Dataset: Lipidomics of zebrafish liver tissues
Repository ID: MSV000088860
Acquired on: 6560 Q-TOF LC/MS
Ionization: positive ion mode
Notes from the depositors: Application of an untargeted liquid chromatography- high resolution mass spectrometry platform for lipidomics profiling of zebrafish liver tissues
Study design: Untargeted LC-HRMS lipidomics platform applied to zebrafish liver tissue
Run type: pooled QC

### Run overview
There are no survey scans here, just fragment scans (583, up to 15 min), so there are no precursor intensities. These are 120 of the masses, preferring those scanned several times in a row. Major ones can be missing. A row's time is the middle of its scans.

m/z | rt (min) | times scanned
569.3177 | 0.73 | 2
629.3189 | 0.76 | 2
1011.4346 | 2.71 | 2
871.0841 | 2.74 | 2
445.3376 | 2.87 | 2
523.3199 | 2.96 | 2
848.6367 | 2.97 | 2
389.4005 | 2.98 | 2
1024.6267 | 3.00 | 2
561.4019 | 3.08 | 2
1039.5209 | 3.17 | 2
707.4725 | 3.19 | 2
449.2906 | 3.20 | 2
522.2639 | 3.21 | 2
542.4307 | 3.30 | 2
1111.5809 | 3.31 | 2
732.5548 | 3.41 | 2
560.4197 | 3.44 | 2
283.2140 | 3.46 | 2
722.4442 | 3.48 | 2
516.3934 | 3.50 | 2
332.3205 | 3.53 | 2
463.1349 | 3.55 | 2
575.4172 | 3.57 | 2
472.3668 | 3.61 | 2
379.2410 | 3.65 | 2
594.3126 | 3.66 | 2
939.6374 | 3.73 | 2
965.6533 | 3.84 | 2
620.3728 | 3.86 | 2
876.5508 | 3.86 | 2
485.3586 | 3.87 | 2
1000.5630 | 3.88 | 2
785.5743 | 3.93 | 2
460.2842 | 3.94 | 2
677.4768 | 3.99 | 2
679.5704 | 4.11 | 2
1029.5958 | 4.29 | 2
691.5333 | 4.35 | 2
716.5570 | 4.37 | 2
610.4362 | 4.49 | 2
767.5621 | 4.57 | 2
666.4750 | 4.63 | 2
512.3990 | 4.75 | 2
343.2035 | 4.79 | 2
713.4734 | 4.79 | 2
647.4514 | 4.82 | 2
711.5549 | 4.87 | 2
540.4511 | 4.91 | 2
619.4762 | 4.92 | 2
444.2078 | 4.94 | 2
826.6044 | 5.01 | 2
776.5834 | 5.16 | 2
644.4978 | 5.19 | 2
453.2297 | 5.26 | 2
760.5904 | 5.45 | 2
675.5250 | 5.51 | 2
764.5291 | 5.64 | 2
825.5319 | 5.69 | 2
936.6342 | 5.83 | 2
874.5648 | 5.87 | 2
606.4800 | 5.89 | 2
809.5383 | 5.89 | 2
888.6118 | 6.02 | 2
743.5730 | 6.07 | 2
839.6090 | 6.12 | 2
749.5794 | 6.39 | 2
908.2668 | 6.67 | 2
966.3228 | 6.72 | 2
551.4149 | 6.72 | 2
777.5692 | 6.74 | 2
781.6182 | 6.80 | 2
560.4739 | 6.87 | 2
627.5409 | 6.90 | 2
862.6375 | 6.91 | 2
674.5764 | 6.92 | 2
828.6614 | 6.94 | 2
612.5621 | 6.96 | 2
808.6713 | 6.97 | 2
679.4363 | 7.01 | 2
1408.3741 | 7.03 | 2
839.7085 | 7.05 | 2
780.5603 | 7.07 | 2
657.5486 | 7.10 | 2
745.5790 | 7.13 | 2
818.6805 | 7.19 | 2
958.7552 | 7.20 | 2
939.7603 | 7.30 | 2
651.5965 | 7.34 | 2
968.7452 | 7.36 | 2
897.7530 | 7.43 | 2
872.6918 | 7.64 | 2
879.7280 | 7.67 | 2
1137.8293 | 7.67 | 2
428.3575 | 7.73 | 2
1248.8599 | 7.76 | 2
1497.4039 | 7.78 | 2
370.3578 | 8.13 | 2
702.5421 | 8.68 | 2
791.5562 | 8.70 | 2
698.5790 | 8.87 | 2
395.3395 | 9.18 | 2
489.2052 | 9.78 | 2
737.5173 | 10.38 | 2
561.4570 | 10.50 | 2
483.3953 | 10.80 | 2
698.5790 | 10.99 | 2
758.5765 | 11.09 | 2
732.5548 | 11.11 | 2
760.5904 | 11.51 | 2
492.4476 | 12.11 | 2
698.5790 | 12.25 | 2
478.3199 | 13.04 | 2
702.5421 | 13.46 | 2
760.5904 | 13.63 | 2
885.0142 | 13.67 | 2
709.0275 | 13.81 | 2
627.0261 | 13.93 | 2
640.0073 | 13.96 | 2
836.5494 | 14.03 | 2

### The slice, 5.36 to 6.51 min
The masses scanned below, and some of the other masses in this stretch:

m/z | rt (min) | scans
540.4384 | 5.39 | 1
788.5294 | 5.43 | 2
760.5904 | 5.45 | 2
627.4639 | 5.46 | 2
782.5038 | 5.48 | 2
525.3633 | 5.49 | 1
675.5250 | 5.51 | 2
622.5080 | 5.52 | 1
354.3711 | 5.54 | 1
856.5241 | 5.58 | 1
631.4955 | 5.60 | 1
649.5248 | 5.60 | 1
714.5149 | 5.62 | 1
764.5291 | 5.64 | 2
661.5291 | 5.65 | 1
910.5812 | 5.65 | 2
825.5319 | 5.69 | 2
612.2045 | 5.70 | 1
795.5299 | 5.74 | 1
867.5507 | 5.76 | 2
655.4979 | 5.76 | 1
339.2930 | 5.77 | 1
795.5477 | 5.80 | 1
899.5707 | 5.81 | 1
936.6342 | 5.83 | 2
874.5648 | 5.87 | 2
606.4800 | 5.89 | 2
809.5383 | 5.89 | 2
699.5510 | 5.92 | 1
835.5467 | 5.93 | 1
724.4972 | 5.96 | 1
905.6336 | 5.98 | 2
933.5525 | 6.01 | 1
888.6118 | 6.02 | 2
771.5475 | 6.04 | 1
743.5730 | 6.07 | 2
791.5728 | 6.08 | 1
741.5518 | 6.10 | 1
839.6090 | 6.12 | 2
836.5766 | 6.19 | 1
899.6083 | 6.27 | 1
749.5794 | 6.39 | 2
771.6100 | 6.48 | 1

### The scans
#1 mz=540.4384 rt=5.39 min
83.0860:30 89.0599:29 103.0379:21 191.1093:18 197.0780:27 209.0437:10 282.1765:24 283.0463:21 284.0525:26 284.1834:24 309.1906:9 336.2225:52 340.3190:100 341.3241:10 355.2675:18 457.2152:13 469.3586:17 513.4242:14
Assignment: Neutral losses: HCN to 513.4242. Small ions: 103.0379 C4H7O3+, 89.0599 C4H9O2+, 83.0860 C6H11+. Commonly read as 89.0599 (polyethylene glycol unit), though other structures fit.

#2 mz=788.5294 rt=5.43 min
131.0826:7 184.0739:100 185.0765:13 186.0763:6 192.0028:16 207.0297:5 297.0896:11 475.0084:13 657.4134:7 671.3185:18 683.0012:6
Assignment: Formula only (level 4): ion C45H75NO8P+; adduct uncertain.
Peak formulas, by exact mass: 184.0739 C5H15NO4P+; 207.0297 C10H7O5+

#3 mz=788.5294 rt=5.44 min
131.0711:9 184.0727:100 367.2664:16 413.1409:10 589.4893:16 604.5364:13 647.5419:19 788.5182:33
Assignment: Ion formula probably C45H75NO8P+. Estimated probability 0.52.
Peak formulas, by exact mass: 131.0711 C6H11O3+; 184.0727 C5H15NO4P+; 647.5419 C44H71O3+; 788.5182 C45H75NO8P+ (precursor)

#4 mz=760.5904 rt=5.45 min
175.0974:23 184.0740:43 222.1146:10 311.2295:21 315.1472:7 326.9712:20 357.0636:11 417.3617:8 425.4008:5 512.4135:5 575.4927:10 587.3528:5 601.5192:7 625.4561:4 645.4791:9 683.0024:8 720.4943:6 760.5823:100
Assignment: [M+H]+ of PC 34:1, C42H82NO8P (rule-based lipid annotation). Only the total of carbons and double bonds is known.
Peak formulas, by exact mass: 175.0974 C8H15O4+; 184.0740 C5H15NO4P+; 425.4008 C27H53O3+; 575.4927 C36H65NO4+•; 601.5192 C39H69O4+; 760.5823 C42H83NO8P+ (precursor)

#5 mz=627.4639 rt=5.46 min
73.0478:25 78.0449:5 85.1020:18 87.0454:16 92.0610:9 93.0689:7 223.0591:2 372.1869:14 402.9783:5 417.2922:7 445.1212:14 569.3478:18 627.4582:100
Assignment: Ion formula probably C37H64NaO6+. A better scan would help confirm this.

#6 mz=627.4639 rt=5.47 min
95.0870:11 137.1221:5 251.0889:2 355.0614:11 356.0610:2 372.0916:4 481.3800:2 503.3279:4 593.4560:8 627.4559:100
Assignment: Ion formula probably C37H64NaO6+. A better scan would help confirm this.

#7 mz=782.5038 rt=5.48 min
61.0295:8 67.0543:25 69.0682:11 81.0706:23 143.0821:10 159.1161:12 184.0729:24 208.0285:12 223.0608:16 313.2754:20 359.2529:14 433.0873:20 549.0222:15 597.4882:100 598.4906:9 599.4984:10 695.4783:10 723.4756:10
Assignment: phosphatidylserine; PS 36:5; C42H72NO10P; [M+H]+. Sum composition; the individual chains are not resolved.
Peak formulas, by exact mass: 67.0543 C5H7+; 81.0706 C6H9+; 159.1161 C12H15+; 208.0285 C10H9O3P+•; 223.0608 C11H11O5+; 695.4783 C42H65NO7+•

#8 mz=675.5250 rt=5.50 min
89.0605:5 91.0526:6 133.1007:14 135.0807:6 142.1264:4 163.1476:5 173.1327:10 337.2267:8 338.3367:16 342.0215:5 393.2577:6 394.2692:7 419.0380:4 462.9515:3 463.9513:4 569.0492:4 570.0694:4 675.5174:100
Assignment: Small ions: 173.1327 C13H17+, 163.1476 C12H19+, 135.0807 C9H11O+, 133.1007 C10H13+, 89.0605 C4H9O2+. Commonly read as 89.0605 (polyethylene glycol unit), though other structures fit.

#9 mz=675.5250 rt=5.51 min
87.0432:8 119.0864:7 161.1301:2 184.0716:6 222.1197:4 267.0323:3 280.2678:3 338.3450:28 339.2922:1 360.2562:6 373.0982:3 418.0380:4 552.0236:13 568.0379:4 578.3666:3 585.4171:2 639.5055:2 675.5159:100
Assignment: Small ions: 119.0864 C9H11+, 87.0432 C4H7O2+.

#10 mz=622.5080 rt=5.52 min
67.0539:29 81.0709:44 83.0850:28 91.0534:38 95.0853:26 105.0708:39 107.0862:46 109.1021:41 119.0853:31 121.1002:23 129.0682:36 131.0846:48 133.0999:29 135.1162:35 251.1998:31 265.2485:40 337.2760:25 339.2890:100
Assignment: Ion formula probably C37H68NO6+. Estimated probability 0.57.
Peak formulas, by exact mass: 67.0539 C5H7+; 81.0709 C6H9+; 83.0850 C6H11+; 91.0534 C7H7+; 95.0853 C7H11+; 105.0708 C8H9+; 107.0862 C8H11+; 109.1021 C8H13+; 119.0853 C9H11+; 121.1002 C9H13+; 131.0846 C10H11+; 135.1162 C10H15+; 251.1998 C16H27O2+; 337.2760 C24H35N+•; 339.2890 C21H39O3+

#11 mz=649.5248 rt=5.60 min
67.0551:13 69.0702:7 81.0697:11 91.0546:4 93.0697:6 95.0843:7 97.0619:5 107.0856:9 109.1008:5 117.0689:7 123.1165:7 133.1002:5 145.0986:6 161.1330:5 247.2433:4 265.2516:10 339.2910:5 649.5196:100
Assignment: Candidate ion formulas, none certain: C43H69O4+, score 0.58. If right, neutral C43H68O4, [M+H]+. Assuming C43H69O4+: peaks explained: 339.2910 C21H39O3+, 265.2516 C18H33O+, 247.2433 C18H31+, 161.1330 C12H17+, 133.1002 C10H13+, 123.1165 C9H15+, 117.0689 C9H9+, 109.1008 C8H13+, 107.0856 C8H11+, 95.0843 C7H11+, 93.0697 C7H9+, 91.0546 C7H7+, 81.0697 C6H9+, 69.0702 C5H9+, 67.0551 C5H7+. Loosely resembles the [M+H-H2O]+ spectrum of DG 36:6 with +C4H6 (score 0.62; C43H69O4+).

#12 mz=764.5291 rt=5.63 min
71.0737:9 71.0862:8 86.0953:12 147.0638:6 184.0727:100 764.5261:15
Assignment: Composition C43H75NO8P+; not identified further. Estimated probability 0.98. Likely class: Glycerophospholipids.
Peak formulas, by exact mass: 71.0862 C5H11+; 86.0953 C5H12N+; 184.0727 C5H15NO4P+; 764.5261 C43H75NO8P+ (precursor)

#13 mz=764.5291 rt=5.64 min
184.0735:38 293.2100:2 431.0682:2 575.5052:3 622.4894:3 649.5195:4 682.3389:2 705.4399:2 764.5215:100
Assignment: Ion formula probably C43H75NO8P+. Estimated probability 0.75. Likely class: Glycerophospholipids.
Peak formulas, by exact mass: 184.0735 C5H15NO4P+; 293.2100 C18H29O3+; 764.5215 C43H75NO8P+ (precursor)

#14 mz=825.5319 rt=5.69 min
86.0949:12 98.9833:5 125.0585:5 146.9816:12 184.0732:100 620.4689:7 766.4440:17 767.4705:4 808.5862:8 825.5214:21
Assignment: Ion formula probably C46H76NNaO8P+. What was isolated is the M+1 isotope of that ion. Estimated probability 0.54.

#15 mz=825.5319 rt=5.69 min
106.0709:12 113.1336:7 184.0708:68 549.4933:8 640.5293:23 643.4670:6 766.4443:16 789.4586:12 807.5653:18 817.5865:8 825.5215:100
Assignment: Ion formula probably C46H76NNaO8P+. What was isolated is the M+1 isotope of that ion. Estimated probability 0.60.

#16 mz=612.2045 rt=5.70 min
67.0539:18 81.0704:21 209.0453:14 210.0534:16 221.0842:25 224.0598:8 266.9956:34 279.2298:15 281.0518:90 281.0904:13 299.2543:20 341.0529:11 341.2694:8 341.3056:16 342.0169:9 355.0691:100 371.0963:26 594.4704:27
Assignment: Small ions: 81.0704 C6H9+, 67.0539 C5H7+.

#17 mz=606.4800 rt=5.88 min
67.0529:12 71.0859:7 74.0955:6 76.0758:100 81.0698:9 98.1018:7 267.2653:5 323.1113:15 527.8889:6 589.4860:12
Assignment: Small ions: 81.0698 C6H9+, 76.0758 C3H10NO+, 74.0955 C4H12N+, 71.0859 C5H11+.

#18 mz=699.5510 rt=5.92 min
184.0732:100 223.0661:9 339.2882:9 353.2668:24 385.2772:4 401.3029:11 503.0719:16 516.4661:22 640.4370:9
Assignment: Level 3: SM 34:3;O2 | C39H75N2O6P | [M+H]+.
Peak formulas, by exact mass: 184.0732 C5H15NO4P+; 339.2882 C21H39O3+

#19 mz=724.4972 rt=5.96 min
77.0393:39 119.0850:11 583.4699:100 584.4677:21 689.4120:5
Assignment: [M+H]+ of PE 35:5, C40H70NO8P (rule-based lipid annotation).
Peak formulas, by exact mass: 77.0393 C6H5+; 119.0850 C9H11+

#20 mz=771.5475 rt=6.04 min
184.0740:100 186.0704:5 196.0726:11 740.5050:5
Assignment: Tentatively the lipid SM 40:9;O2 (C45H75N2O6P, [M+H]+). Estimated probability 0.62.
Peak formulas, by exact mass: 184.0740 C5H15NO4P+; 196.0726 C6H15NO4P+; 740.5050 C44H71NO6P+ (CH5N lost)

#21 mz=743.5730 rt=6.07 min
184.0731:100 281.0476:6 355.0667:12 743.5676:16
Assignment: Ion formula probably C39H81N2NaO7P+. This ion alone may not settle the call. Estimated probability 0.77.

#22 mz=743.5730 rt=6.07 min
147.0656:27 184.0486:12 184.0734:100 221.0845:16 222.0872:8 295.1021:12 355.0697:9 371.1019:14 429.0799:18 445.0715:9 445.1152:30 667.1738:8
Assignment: Ion formula probably C39H81N2NaO7P+. This ion alone may not settle the call. Estimated probability 0.74.
Peak formulas, by exact mass: 295.1021 C8H21N2NaO6P+

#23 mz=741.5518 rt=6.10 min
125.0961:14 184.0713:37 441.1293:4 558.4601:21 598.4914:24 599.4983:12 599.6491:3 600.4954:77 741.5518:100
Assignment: Tentatively the lipid SM 34:1;O3 (C39H79N2O7P, [M+Na]+). This ion alone may not settle the call. Estimated probability 0.53.
Peak formulas, by exact mass: 125.0961 C8H13O+; 741.5518 C39H79N2NaO7P+ (precursor)

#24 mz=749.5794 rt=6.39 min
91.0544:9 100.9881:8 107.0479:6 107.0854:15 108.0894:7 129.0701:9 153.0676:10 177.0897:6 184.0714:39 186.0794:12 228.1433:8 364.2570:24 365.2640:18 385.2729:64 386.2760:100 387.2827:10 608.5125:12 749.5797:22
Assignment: Small ions: 129.0701 C10H9+, 107.0854 C8H11+, 91.0544 C7H7+.

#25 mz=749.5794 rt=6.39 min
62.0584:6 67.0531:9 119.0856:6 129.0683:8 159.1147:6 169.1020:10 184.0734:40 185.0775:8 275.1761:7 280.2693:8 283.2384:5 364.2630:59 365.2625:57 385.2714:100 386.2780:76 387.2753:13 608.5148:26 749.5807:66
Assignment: Small ions: 169.1020 C13H13+, 119.0856 C9H11+.

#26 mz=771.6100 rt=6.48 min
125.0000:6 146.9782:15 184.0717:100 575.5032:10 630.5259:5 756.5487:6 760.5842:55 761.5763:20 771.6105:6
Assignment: Tentatively the lipid SM 38:3;O3 (C43H83N2O7P, [M+H]+). A better scan would help confirm this. Estimated probability 0.64.
Peak formulas, by exact mass: 125.0000 C2H6O4P+

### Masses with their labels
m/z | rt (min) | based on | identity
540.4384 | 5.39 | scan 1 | unknown
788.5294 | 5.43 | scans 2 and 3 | C45H75NO8P+
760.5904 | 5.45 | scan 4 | PC 34:1, C42H82NO8P [M+H]+
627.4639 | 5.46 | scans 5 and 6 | tentatively C37H64NaO6+
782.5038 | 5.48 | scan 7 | PS 36:5, C42H72NO10P [M+H]+
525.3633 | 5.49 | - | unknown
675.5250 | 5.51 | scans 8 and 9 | unknown
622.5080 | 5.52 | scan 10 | tentatively C37H68NO6+
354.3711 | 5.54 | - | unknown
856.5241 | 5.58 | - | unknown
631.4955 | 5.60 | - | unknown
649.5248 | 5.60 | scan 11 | unknown
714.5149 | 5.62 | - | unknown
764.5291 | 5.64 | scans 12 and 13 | C43H75NO8P+
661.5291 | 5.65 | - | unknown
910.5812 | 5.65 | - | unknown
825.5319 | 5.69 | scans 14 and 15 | perhaps an isotope peak of C46H76NNaO8P+
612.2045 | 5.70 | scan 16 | unknown
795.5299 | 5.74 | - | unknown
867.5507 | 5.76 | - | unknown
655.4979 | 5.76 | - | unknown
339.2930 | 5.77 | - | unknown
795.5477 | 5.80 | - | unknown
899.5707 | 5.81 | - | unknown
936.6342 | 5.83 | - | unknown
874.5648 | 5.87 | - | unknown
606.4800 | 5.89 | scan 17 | unknown
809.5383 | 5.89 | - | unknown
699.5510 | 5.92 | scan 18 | SM 34:3;O2, C39H75N2O6P [M+H]+
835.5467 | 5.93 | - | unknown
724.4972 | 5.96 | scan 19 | PE 35:5, C40H70NO8P [M+H]+
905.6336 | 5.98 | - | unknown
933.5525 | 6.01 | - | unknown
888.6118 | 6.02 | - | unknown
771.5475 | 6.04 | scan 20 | tentatively SM 40:9;O2, C45H75N2O6P [M+H]+
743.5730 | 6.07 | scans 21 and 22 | tentatively C39H81N2NaO7P+
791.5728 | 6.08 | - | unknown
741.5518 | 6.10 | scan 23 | tentatively SM 34:1;O3, C39H79N2O7P [M+Na]+
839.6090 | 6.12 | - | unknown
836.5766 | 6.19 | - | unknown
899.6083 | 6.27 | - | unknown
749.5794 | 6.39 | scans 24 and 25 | unknown
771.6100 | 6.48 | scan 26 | tentatively SM 38:3;O3, C43H83N2O7P [M+H]+